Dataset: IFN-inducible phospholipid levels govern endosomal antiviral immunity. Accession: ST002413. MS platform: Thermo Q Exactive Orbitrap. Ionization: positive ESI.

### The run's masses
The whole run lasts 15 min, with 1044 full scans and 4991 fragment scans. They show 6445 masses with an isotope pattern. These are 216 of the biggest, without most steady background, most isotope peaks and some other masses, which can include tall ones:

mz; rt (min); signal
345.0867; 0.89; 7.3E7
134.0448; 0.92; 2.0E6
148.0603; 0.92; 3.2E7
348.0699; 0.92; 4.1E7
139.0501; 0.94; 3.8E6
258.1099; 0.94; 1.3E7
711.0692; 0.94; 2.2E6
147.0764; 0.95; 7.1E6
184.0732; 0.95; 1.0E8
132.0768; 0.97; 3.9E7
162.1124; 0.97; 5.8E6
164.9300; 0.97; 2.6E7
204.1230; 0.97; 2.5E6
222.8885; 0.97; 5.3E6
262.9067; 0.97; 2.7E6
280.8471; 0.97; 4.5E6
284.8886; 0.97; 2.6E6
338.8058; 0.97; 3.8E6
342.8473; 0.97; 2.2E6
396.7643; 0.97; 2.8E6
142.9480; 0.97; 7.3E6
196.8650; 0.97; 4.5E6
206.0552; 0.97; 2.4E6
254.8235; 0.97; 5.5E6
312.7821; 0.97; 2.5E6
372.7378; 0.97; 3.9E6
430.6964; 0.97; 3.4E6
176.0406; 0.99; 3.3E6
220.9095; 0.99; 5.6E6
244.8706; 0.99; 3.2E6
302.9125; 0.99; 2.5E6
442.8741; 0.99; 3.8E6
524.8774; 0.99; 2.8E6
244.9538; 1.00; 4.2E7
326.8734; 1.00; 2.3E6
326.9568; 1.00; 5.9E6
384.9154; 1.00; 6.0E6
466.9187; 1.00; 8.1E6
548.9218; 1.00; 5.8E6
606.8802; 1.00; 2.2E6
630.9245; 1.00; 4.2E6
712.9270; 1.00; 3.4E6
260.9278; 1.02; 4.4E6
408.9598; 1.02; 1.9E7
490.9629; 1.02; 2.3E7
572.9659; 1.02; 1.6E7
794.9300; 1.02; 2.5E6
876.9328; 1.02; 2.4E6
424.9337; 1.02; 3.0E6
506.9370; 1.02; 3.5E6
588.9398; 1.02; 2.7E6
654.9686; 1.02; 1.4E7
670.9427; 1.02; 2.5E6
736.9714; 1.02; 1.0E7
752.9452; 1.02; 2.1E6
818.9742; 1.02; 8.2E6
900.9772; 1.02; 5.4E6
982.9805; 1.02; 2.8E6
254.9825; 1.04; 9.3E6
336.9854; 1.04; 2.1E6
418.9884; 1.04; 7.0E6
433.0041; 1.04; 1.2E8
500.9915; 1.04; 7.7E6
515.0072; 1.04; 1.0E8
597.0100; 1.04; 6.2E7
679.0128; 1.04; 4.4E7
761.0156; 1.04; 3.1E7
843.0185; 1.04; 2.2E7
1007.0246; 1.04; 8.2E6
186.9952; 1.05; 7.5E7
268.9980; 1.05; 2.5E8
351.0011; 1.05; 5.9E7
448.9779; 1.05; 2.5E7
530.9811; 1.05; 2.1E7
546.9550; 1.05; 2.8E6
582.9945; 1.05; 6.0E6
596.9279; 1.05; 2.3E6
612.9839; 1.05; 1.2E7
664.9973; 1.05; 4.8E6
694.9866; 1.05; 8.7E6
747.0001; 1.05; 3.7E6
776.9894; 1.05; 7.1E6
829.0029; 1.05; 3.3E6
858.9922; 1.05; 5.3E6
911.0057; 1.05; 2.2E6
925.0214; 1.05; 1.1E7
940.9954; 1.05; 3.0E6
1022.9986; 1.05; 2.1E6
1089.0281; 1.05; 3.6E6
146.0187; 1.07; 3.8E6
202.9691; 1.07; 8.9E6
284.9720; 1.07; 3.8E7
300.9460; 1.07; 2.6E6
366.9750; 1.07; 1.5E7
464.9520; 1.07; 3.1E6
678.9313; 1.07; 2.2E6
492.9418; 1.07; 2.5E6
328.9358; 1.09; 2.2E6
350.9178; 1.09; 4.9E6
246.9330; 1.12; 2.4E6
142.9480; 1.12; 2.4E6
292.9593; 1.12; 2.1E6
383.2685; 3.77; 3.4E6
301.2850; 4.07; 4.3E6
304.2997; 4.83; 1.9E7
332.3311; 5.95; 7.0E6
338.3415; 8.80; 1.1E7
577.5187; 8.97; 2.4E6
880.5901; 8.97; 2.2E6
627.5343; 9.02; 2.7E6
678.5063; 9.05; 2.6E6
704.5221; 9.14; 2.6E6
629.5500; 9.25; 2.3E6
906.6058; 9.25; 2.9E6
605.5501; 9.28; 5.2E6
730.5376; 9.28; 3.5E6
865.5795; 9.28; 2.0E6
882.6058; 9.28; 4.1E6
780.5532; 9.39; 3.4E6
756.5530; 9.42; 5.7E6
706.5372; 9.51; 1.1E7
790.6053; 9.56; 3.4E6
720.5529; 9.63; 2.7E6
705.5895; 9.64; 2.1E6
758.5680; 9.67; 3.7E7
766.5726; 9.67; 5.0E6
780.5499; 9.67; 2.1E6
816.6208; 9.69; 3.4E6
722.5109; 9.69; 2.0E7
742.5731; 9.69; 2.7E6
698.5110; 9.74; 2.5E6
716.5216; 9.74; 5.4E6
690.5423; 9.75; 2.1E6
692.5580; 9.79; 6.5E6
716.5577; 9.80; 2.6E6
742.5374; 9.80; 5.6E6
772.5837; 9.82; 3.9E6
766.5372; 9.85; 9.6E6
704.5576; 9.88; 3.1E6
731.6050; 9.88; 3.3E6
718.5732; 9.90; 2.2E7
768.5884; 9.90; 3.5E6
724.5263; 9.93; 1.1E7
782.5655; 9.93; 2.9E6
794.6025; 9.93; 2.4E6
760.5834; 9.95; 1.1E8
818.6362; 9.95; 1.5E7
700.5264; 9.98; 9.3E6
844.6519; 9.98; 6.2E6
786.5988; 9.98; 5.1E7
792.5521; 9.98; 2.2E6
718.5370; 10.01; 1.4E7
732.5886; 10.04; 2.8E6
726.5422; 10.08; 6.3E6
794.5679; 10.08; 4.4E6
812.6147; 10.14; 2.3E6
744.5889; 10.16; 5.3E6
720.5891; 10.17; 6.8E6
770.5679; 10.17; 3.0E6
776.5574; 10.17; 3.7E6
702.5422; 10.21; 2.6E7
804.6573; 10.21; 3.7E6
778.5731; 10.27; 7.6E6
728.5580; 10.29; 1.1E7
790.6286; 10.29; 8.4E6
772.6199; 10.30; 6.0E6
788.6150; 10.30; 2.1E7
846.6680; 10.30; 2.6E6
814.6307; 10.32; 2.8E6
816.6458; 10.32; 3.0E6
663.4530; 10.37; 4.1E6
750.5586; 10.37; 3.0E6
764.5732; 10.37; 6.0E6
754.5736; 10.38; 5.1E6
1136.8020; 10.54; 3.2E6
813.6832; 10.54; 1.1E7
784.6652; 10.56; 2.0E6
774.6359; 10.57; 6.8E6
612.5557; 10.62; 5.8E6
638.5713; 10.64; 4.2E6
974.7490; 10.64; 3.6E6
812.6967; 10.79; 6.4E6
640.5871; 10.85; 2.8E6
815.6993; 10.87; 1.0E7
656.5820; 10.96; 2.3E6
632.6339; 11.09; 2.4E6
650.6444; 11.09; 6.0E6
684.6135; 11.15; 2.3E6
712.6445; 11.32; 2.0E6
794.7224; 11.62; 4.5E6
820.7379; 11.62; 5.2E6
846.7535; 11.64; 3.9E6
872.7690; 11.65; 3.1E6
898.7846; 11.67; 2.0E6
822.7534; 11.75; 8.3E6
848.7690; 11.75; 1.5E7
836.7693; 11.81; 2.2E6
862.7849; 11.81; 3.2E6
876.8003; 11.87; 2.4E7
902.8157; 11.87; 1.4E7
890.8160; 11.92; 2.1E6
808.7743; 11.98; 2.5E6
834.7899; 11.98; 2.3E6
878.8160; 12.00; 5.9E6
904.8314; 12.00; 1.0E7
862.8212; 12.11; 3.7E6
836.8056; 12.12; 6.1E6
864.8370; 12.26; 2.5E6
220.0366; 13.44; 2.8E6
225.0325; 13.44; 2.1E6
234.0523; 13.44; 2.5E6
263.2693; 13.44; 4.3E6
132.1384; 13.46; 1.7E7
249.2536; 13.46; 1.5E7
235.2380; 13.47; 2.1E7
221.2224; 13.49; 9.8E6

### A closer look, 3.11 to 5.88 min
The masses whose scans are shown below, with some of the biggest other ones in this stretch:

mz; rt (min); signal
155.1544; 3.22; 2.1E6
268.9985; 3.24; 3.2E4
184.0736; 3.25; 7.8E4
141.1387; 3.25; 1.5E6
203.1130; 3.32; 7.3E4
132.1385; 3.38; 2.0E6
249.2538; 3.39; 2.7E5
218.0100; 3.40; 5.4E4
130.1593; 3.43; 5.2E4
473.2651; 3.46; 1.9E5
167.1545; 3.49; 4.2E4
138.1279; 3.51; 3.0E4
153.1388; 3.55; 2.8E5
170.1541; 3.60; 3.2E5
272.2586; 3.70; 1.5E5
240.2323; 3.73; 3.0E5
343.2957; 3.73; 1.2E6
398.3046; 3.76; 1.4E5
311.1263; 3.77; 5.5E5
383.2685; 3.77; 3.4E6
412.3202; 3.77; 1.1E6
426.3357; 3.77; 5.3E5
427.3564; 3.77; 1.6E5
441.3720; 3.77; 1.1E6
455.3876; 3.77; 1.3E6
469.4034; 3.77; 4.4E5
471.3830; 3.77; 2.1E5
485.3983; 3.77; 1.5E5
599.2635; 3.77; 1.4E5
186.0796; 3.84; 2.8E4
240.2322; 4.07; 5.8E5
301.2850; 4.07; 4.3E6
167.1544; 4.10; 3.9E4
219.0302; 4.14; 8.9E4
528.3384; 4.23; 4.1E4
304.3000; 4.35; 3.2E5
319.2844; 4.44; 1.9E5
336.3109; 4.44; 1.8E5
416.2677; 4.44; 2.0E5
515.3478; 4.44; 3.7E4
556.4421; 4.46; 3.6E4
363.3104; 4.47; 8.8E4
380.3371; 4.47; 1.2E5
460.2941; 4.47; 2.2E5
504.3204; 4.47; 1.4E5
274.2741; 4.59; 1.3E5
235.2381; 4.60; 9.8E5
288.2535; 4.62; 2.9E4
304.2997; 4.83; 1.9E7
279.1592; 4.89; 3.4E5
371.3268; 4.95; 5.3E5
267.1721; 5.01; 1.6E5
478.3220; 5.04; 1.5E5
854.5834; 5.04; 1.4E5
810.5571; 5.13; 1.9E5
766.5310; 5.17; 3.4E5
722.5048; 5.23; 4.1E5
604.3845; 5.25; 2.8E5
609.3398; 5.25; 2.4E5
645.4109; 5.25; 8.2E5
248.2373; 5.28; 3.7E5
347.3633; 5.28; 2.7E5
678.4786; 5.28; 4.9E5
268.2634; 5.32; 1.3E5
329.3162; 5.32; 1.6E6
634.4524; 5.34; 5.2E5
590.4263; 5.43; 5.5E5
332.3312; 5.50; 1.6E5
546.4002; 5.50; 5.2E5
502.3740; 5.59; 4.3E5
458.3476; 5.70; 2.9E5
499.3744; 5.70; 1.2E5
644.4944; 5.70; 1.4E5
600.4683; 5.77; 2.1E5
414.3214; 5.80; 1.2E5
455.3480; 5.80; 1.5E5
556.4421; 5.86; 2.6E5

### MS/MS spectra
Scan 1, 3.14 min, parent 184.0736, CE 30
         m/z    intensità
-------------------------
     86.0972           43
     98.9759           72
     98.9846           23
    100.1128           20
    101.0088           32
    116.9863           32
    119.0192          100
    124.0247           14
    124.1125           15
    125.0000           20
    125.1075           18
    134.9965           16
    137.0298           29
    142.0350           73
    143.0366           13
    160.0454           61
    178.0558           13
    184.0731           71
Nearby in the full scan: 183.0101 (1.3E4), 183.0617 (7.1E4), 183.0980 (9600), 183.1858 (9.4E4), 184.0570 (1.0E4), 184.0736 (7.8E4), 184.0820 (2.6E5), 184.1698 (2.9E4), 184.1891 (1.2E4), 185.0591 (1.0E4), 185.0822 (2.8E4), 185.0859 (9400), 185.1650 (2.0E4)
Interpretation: Best ion formula, uncertain: C5H15NO4P+. The call may need more than this one scan. Much of the strong signal is not assigned to this ion. The spectrum may be mixed.

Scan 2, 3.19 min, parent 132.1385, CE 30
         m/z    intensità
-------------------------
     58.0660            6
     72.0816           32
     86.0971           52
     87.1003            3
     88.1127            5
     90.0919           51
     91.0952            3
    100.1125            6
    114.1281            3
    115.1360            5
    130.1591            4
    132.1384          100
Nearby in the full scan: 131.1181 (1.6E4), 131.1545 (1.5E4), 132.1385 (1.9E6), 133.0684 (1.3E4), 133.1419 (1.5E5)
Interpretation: C7H18NO+; most likely C7H17NO as [M+H]+. No structure assigned. Likely class: Organonitrogen compounds.
Candidates for C7H17NO [M+H]+, with the chance of each:
- 13% N-methyl-N-propylpropan-1-amine oxide, CCC[N+](C)([O-])CCC (in silico)
- 87% none of these
Assigned peaks:
- 132.1384: C7H18NO+ precursor
- 114.1281: C7H16N+ (H2O lost)
- 100.1125: C6H14N+ (CH4O lost)
- 90.0919: C4H12NO+ (C3H6 lost)
- 88.1127: C5H14N+ (C2H4O lost)
- 86.0971: C5H12N+ (C2H6O lost)
- 72.0816: C4H10N+ (C3H8O lost)
- 58.0660: C3H8N+ (C4H10O lost)

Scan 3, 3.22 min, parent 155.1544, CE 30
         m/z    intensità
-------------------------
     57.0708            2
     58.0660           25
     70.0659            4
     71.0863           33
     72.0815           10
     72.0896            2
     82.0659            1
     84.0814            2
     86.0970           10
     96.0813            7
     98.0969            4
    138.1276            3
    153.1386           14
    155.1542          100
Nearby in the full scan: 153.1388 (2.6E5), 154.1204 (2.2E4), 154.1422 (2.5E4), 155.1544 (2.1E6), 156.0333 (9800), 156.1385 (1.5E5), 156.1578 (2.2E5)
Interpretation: The ion is C9H19N2+.
Assigned peaks:
- 155.1542: C9H19N2+ precursor
- 138.1276: C9H16N+ (NH3 lost)
- 98.0969: C6H12N+ (C3H7N lost)
- 96.0813: C6H10N+ (C3H9N lost)
- 86.0970: C5H12N+ (C4H7N lost)
- 84.0814: C5H10N+ (C4H9N lost)
- 82.0659: C5H8N+ (C4H11N lost)
- 72.0815: C4H10N+ (C5H9N lost)
- 71.0863: C5H11+ (C4H8N2 lost)
- 70.0659: C4H8N+ (C5H11N lost)
- 58.0660: C3H8N+ (C6H11N lost)
- 57.0708: C4H9+ (C5H10N2 lost)

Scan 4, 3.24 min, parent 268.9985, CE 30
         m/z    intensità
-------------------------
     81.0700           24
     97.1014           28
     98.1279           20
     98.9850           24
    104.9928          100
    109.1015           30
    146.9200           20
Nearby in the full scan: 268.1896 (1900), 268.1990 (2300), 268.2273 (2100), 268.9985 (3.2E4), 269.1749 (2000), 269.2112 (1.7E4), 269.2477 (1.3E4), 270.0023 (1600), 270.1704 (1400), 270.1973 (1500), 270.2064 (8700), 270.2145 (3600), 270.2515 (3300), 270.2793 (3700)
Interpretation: Likely salt cluster ion: C6H9O6Na4+. This scan alone may not settle the call. The spectrum may be mixed.

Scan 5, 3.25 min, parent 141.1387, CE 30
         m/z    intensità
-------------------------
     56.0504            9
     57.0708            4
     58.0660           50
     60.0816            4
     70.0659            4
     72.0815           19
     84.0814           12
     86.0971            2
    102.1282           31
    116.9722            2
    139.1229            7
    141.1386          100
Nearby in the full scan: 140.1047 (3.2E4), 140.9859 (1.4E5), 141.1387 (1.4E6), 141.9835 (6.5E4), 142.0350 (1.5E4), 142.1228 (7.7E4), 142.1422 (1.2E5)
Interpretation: C8H17N2+; most likely C8H16N2 as [M+H]+. No structure assigned.
Assigned peaks:
- 141.1386: C8H17N2+ precursor
- 102.1282: C6H16N+ (C2HN lost)
- 86.0971: C5H12N+ (C3H5N lost)
- 84.0814: C5H10N+ (C3H7N lost)
- 72.0815: C4H10N+ (C4H7N lost)
- 70.0659: C4H8N+ (C4H9N lost)
- 60.0816: C3H10N+ (C5H7N lost)
- 58.0660: C3H8N+ (C5H9N lost)
- 57.0708: C4H9+ (C4H8N2 lost)
- 56.0504: C3H6N+ (C5H11N lost)

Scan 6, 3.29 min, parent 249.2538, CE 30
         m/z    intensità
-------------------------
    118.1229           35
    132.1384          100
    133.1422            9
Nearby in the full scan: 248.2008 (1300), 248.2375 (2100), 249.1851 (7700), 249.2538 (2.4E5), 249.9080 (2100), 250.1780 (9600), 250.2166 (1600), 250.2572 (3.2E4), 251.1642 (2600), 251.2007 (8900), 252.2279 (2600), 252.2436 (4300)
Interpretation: Small ions: 132.1384 C7H18NO+, 118.1229 C6H16NO+.

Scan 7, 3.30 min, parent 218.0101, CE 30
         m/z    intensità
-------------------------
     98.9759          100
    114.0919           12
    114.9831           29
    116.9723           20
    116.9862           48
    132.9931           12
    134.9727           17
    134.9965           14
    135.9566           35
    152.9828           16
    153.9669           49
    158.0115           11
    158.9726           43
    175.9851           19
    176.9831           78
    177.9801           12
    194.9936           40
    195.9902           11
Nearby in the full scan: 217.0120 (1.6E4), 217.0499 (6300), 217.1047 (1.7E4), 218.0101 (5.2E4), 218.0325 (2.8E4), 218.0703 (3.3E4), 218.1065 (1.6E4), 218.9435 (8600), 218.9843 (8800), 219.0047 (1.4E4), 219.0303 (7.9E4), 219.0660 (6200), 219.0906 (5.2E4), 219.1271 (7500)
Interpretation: Reads as inorganic or metal-containing ion. The spectrum may be mixed.

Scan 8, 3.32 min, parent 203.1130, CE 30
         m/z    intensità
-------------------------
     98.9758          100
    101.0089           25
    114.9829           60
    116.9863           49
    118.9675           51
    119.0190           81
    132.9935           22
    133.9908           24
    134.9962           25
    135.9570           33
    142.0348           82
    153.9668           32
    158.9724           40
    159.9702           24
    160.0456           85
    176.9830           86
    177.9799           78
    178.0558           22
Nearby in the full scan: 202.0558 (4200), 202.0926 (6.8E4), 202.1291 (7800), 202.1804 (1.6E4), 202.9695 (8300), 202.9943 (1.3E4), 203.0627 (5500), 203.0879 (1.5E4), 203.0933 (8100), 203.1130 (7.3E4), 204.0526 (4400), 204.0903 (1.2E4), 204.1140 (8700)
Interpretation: No annotation.

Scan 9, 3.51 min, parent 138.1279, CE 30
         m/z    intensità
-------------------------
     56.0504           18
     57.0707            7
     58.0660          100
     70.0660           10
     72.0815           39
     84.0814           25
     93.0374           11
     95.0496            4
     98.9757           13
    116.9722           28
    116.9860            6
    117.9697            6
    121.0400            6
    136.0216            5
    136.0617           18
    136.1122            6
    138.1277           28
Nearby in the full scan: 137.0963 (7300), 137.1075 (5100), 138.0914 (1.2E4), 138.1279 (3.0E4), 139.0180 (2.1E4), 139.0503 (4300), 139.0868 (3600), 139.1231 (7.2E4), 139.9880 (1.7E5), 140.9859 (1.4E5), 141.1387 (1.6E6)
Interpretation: The ion is C9H16N+.
Assigned peaks:
- 138.1277: C9H16N+ precursor
- 84.0814: C5H10N+ (C4H6 lost)
- 72.0815: C4H10N+ (C5H6 lost)
- 70.0660: C4H8N+ (C5H8 lost)
- 58.0660: C3H8N+ (C6H8 lost)
- 57.0707: C4H9+ (C5H7N lost)
- 56.0504: C3H6N+ (C6H10 lost)

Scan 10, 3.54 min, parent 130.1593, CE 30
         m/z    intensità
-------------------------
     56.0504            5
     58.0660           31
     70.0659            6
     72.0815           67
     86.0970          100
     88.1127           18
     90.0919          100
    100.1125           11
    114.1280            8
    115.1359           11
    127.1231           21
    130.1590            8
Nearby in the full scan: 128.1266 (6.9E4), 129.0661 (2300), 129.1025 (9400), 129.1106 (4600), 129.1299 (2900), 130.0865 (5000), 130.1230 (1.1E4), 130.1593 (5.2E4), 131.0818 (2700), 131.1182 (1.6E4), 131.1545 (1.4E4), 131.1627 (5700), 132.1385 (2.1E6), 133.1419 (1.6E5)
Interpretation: The ion is C8H20N+. Likely class: Organonitrogen compounds.
Candidates for C8H20N [M]+, with the chance of each:
- 6% diethyl-methyl-propylazanium, CCC[N+](C)(CC)CC
- 4% Tetraethylammonium, CC[N+](CC)(CC)CC
- 90% none of these
Assigned peaks:
- 130.1590: C8H20N+ precursor
- 114.1280: C7H16N+ (CH4 lost)
- 100.1125: C6H14N+ (C2H6 lost)
- 88.1127: C5H14N+ (C3H6 lost)
- 86.0970: C5H12N+ (C3H8 lost)
- 72.0815: C4H10N+ (C4H10 lost)
- 58.0660: C3H8N+ (C5H12 lost)

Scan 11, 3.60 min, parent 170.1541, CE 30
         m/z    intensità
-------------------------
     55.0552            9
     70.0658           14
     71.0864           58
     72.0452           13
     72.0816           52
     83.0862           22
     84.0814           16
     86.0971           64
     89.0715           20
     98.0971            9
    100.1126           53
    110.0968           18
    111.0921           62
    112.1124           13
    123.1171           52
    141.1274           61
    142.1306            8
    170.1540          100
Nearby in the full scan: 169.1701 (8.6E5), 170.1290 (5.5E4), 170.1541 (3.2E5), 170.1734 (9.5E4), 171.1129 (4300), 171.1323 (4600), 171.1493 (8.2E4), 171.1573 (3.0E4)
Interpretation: The ion is C10H20NO+.
Assigned peaks:
- 170.1540: C10H20NO+ precursor
- 141.1274: C9H17O+ (CH3N lost)
- 123.1171: C9H15+ (CH5NO lost)
- 112.1124: C7H14N+ (C3H6O lost)
- 110.0968: C7H12N+ (C3H8O lost)
- 100.1126: C6H14N+ (C4H6O lost)
- 98.0971: C6H12N+ (C4H8O lost)
- 86.0971: C5H12N+ (C5H8O lost)
- 84.0814: C5H10N+ (C5H10O lost)
- 83.0862: C6H11+ (C4H9NO lost)
- 72.0816: C4H10N+ (C6H10O lost)
- 72.0452: C3H6NO+ (C7H14 lost)
- 71.0864: C5H11+ (C5H9NO lost)
- 70.0658: C4H8N+
- 55.0552: C4H7+

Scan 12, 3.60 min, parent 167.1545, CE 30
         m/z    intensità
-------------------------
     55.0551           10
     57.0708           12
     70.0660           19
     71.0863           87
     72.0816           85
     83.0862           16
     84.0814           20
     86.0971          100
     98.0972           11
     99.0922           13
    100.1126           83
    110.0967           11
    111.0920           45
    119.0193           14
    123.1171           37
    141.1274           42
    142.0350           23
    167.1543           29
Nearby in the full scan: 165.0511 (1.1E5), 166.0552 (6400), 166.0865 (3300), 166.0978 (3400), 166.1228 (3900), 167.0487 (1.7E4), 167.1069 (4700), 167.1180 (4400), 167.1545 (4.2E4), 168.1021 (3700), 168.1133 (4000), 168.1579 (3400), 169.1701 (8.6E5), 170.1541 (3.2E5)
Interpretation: The ion is C10H19N2+.
Assigned peaks:
- 167.1543: C10H19N2+ precursor
- 123.1171: C9H15+ (CH4N2 lost)
- 111.0920: C6H11N2+ (C4H8 lost)
- 110.0967: C7H12N+ (C3H7N lost)
- 100.1126: C6H14N+ (C4H5N lost)
- 99.0922: C5H11N2+ (C5H8 lost)
- 98.0972: C6H12N+ (C4H7N lost)
- 86.0971: C5H12N+ (C5H7N lost)
- 84.0814: C5H10N+ (C5H9N lost)
- 83.0862: C6H11+ (C4H8N2 lost)
- 72.0816: C4H10N+ (C6H9N lost)
- 71.0863: C5H11+ (C5H8N2 lost)
- 70.0660: C4H8N+ (C6H11N lost)
- 57.0708: C4H9+
- 55.0551: C4H7+

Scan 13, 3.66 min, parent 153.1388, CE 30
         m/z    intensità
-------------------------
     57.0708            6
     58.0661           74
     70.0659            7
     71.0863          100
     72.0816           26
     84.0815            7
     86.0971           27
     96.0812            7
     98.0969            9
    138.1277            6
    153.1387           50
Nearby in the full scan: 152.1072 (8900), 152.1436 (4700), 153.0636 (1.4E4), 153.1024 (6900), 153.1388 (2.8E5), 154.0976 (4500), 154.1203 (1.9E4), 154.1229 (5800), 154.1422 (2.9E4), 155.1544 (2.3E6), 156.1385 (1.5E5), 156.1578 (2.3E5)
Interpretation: The ion is C9H17N2+.
Assigned peaks:
- 153.1387: C9H17N2+ precursor
- 98.0969: C6H12N+ (C3H5N lost)
- 96.0812: C6H10N+ (C3H7N lost)
- 86.0971: C5H12N+ (C4H5N lost)
- 84.0815: C5H10N+ (C4H7N lost)
- 72.0816: C4H10N+ (C5H7N lost)
- 71.0863: C5H11+ (C4H6N2 lost)
- 70.0659: C4H8N+ (C5H9N lost)
- 58.0661: C3H8N+ (C6H9N lost)
- 57.0708: C4H9+ (C5H8N2 lost)

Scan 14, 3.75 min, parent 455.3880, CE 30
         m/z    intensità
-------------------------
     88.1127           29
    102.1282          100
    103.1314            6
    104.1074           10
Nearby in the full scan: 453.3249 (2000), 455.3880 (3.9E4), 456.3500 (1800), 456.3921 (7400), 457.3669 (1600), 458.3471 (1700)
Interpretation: Small ions: 104.1074 C5H14NO+, 102.1282 C6H16N+, 88.1127 C5H14N+.

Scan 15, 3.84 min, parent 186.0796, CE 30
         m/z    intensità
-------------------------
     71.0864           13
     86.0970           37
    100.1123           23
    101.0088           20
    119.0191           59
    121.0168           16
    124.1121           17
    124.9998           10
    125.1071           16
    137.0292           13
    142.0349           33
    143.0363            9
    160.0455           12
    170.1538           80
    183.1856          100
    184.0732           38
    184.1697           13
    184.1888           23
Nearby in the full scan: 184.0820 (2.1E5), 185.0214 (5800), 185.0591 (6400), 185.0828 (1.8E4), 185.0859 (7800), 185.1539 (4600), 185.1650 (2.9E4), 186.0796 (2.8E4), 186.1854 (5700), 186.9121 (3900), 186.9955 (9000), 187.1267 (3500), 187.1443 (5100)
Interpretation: No confident match or formula.

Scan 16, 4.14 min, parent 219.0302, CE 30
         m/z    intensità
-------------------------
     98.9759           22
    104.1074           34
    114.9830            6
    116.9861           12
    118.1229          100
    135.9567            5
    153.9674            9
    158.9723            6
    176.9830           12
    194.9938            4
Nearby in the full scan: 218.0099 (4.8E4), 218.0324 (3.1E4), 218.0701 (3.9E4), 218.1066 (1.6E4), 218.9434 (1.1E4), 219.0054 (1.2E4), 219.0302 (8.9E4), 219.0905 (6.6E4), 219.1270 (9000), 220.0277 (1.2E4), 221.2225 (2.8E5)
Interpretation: No annotation. The spectrum may be mixed.

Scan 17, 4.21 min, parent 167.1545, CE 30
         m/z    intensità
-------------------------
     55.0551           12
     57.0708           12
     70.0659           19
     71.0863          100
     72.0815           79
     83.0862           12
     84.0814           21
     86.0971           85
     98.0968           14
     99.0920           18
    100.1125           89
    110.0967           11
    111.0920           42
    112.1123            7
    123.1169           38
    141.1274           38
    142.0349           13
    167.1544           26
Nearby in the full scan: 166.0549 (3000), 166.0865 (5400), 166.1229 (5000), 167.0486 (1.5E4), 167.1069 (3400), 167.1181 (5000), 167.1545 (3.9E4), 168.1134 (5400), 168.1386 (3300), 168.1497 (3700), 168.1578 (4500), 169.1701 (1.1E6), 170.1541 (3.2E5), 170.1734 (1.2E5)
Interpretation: The ion is C10H19N2+.
Assigned peaks:
- 167.1544: C10H19N2+ precursor
- 123.1169: C9H15+ (CH4N2 lost)
- 112.1123: C7H14N+ (C3H5N lost)
- 111.0920: C6H11N2+ (C4H8 lost)
- 110.0967: C7H12N+ (C3H7N lost)
- 100.1125: C6H14N+ (C4H5N lost)
- 99.0920: C5H11N2+ (C5H8 lost)
- 98.0968: C6H12N+ (C4H7N lost)
- 86.0971: C5H12N+ (C5H7N lost)
- 84.0814: C5H10N+ (C5H9N lost)
- 83.0862: C6H11+ (C4H8N2 lost)
- 72.0815: C4H10N+ (C6H9N lost)
- 71.0863: C5H11+ (C5H8N2 lost)
- 70.0659: C4H8N+ (C6H11N lost)
- 57.0708: C4H9+
- 55.0551: C4H7+

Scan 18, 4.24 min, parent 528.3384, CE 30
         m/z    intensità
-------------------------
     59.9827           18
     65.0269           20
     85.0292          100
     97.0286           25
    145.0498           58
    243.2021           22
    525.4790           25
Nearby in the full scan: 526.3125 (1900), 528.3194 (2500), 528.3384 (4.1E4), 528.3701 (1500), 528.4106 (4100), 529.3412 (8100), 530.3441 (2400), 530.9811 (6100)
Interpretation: Best ion formula, uncertain: C24H50NO11+. Likely class: Fatty Acyls.
Assigned peaks:
- 145.0498: C6H9O4+
- 97.0286: C5H5O2+
- 85.0292: C4H5O2+

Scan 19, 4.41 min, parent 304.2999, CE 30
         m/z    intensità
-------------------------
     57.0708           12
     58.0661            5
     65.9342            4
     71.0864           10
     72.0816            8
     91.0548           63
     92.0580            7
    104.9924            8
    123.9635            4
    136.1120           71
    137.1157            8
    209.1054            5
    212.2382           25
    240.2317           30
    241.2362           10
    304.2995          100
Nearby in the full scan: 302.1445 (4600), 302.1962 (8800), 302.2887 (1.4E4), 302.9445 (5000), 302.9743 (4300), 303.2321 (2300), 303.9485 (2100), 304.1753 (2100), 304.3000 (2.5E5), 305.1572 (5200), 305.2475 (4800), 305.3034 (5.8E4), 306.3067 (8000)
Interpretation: The ion is C21H38N+. Likely class: Benzene and substituted derivatives.
Candidates for C21H38N [M]+, with the chance of each:
- 18% benzyl-dodecan-2-yl-dimethylazanium, CCCCCCCCCCC(C)[N+](C)(C)Cc1ccccc1
- 82% none of these
Assigned peaks:
- 304.2995: C21H38N+ precursor
- 212.2382: C14H30N+ (C7H8 lost)
- 136.1120: C9H14N+
- 91.0548: C7H7+
- 72.0816: C4H10N+
- 71.0864: C5H11+
- 58.0661: C3H8N+
- 57.0708: C4H9+

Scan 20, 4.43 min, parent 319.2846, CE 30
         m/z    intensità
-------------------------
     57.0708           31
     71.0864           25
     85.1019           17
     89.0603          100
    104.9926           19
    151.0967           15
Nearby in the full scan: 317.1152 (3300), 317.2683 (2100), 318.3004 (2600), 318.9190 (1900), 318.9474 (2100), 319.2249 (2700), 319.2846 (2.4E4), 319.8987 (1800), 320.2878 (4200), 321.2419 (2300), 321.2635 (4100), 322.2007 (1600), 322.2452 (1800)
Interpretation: [M+H]+, C18H38O4, CCCCCCCCCCCCOCCOCCOCCO, Triethylene Glycol Monododecyl Ether [level 2] Chain, branch and double-bond positions are not determined.
Assigned peaks:
- 151.0967: C6H15O4+
- 85.1019: C6H13+
- 71.0864: C5H11+
- 57.0708: C4H9+

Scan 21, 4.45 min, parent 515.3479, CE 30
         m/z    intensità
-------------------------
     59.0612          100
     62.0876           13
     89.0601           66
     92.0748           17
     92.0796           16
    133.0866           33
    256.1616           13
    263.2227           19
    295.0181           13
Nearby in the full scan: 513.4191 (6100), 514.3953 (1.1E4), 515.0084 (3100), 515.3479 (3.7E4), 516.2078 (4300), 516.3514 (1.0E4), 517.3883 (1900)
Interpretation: Small ions: 133.0866 C6H13O3+, 89.0601 C4H9O2+.

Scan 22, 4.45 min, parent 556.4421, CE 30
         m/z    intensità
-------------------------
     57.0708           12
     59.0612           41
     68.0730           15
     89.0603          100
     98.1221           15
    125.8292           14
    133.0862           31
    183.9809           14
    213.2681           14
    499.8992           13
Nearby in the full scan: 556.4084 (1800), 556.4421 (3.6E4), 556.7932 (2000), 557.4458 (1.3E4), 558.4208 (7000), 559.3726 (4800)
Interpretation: C28H62NO9+; most likely C28H58O9 as [M+NH4]+. No structure assigned. Likely class: Organooxygen compounds.
Candidates for C28H58O9 [M+NH4]+, with the chance of each:
- 49% Octaethylene glycol monododecyl ether, CCCCCCCCCCCCOCCOCCOCCOCCOCCOCCOCCOCCO
- 15% CCCCCCOCCOCCOCCOCCOCCOCCOCCOCCOCCCCCC
- 8% CCCCCCCCOCCOCCOCCOCCOCCOCCOCCOCCOCCCC
- 28% none of these
Assigned peaks:
- 133.0862: C6H13O3+
- 89.0603: C4H9O2+
- 57.0708: C4H9+

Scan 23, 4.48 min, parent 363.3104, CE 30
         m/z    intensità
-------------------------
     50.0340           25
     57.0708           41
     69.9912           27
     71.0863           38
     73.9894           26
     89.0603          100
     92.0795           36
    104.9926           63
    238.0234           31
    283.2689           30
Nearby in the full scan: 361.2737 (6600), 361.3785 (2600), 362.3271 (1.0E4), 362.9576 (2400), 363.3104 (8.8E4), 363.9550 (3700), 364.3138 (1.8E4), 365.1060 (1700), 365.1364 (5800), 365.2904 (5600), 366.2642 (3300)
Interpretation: Best ion formula, uncertain: C20H43O5+. Much of the strong signal is not assigned to this ion.

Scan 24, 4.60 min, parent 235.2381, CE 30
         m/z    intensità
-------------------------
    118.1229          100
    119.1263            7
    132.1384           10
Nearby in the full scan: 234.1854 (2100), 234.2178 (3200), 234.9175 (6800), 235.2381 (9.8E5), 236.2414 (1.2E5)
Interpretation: Best ion formula, uncertain: C12H31N2O2+. The call may need more than this one scan.
Assigned peaks:
- 132.1384: C7H18NO+
- 118.1229: C6H16NO+

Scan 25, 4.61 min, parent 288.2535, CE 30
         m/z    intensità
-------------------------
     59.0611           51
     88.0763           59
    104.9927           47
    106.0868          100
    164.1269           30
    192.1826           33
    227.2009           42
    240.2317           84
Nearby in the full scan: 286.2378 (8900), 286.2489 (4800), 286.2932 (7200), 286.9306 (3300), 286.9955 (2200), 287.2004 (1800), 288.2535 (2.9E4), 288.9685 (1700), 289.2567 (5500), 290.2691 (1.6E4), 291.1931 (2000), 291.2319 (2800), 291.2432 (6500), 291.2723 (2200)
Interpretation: [M+H]+ of C16H33NO3; a weak lead is Lauryl diethanolamide, CCCCCCCCCCCC(=O)N(CCO)CCO or something close to it.

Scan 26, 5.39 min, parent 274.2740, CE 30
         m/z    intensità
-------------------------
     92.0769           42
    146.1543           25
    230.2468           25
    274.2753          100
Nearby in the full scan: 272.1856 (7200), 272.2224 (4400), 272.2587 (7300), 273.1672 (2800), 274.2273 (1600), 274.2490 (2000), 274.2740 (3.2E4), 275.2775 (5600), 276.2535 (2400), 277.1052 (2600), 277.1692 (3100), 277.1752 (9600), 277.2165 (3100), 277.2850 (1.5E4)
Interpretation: The ion is C16H36NO2+. This scan alone may not settle the call.

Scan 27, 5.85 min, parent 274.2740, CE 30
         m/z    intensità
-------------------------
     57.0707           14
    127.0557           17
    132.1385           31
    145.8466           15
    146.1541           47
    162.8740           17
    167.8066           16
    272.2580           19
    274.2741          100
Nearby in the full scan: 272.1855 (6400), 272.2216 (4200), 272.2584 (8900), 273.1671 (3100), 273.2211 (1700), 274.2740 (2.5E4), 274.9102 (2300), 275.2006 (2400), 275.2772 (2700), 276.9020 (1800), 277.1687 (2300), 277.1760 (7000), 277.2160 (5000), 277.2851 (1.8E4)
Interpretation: The ion is C16H36NO2+.
Assigned peaks:
- 274.2741: C16H36NO2+ precursor
- 146.1541: C8H20NO+
- 132.1385: C7H18NO+
- 57.0707: C4H9+

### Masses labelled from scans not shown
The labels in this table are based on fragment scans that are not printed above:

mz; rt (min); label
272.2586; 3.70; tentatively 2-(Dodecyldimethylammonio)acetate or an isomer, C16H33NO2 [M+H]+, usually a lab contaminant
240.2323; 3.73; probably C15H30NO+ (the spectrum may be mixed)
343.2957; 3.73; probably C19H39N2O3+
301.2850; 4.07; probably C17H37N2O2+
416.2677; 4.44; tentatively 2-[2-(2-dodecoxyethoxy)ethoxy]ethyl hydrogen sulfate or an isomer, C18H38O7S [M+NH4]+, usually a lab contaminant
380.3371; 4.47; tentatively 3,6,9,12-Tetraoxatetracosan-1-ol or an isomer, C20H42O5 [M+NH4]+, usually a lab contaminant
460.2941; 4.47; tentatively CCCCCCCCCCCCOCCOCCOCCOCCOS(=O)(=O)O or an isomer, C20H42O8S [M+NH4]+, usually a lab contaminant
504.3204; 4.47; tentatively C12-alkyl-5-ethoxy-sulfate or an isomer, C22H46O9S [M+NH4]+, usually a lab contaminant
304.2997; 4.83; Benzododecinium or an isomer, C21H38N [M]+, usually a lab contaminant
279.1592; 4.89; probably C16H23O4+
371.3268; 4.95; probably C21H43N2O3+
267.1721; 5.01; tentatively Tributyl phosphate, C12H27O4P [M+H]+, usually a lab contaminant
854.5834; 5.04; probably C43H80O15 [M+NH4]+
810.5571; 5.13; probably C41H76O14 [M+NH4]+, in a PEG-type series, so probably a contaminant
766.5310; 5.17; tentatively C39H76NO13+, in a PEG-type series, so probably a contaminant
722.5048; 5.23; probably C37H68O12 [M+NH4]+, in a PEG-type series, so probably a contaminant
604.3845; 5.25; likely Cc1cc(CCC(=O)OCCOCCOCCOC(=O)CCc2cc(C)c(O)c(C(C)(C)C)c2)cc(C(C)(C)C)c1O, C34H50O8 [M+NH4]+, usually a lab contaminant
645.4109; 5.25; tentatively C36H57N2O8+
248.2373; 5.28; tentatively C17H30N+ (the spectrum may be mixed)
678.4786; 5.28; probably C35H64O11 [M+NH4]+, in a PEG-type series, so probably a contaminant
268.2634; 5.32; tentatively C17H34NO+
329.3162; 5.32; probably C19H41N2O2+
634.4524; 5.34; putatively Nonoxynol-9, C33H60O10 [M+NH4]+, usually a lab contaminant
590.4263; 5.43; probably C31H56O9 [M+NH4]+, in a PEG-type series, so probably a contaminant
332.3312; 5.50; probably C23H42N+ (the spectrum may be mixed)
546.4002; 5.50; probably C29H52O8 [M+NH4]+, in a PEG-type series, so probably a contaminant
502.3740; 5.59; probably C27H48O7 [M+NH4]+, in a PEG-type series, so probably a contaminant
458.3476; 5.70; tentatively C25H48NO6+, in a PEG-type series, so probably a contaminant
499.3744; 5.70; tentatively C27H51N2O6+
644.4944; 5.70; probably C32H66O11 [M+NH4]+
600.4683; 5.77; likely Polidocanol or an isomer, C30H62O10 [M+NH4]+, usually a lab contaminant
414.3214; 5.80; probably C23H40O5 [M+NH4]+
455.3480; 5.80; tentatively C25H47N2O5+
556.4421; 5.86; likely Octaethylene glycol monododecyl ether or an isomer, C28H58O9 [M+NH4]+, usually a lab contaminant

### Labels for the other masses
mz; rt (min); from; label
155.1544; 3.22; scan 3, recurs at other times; C9H19N2+ (perhaps background, or a peak's tail)
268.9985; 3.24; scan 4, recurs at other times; probably a salt cluster ion (perhaps background, or a peak's tail)
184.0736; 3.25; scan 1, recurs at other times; tentatively C5H15NO4P+ (the spectrum may be mixed) (perhaps background, or a peak's tail)
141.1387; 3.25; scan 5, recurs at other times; probably C8H16N2 [M+H]+ (perhaps background, or a peak's tail)
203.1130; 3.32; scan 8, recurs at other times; unlabelled (perhaps background, or a peak's tail)
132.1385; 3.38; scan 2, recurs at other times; probably C7H17NO [M+H]+ (perhaps background, or a peak's tail)
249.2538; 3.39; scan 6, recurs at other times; unlabelled (perhaps background, or a peak's tail)
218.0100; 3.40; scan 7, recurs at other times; probably an inorganic or metal-containing ion (perhaps background, or a peak's tail)
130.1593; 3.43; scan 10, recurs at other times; C8H20N+ (perhaps background, or a peak's tail)
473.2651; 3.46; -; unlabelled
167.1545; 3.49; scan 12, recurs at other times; C10H19N2+ (perhaps background, or a peak's tail)
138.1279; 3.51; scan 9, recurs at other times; C9H16N+ (perhaps background, or a peak's tail)
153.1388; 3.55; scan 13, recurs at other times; C9H17N2+ (perhaps background, or a peak's tail)
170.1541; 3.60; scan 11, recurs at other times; C10H20NO+ (perhaps background, or a peak's tail)
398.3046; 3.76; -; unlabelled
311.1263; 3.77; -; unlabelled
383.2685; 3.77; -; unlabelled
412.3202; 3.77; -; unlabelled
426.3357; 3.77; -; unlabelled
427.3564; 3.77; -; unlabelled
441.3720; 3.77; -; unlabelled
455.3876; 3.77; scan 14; unlabelled
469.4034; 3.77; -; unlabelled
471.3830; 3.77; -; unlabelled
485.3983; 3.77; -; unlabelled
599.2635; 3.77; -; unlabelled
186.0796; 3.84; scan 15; unlabelled
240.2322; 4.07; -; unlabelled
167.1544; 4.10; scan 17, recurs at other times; C10H19N2+ (perhaps background, or a peak's tail)
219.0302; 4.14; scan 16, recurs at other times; unlabelled (perhaps background, or a peak's tail)
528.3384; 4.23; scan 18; tentatively C24H50NO11+
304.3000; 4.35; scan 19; C21H38N+
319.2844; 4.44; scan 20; putatively Triethylene Glycol Monododecyl Ether or an isomer, C18H38O4 [M+H]+, usually a lab contaminant
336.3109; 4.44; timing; probably [M+NH4]+ of the molecule that gives 319.2844 (putatively Triethylene Glycol Monododecyl Ether or an isomer), usually a lab contaminant
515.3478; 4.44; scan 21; unlabelled
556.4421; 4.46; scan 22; probably C28H58O9 [M+NH4]+
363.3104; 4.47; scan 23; tentatively C20H43O5+ (the spectrum may be mixed)
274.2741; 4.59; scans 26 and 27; probably C16H36NO2+
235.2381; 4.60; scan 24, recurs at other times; tentatively C12H31N2O2+ (perhaps background, or a peak's tail)
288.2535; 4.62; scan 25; tentatively Lauryl diethanolamide or an isomer, C16H33NO3 [M+H]+, usually a lab contaminant
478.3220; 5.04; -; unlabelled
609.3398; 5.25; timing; probably [M+Na]+ of the molecule that gives 604.3845 (C34H50O8), usually a lab contaminant
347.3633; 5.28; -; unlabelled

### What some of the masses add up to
- At 4.44 min, 2 masses probably come from one molecule, putatively Triethylene Glycol Monododecyl Ether or an isomer (C18H38O4), usually a lab contaminant: 319.2844 [M+H]+ and 336.3109 [M+NH4]+.
- At 5.25 min, 2 masses probably come from one molecule, likely Cc1cc(CCC(=O)OCCOCCOCCOC(=O)CCc2cc(C)c(O)c(C(C)(C)C)c2)cc(C(C)(C)C)c1O (C34H50O8), usually a lab contaminant: 604.3845 [M+NH4]+ and 609.3398 [M+Na]+.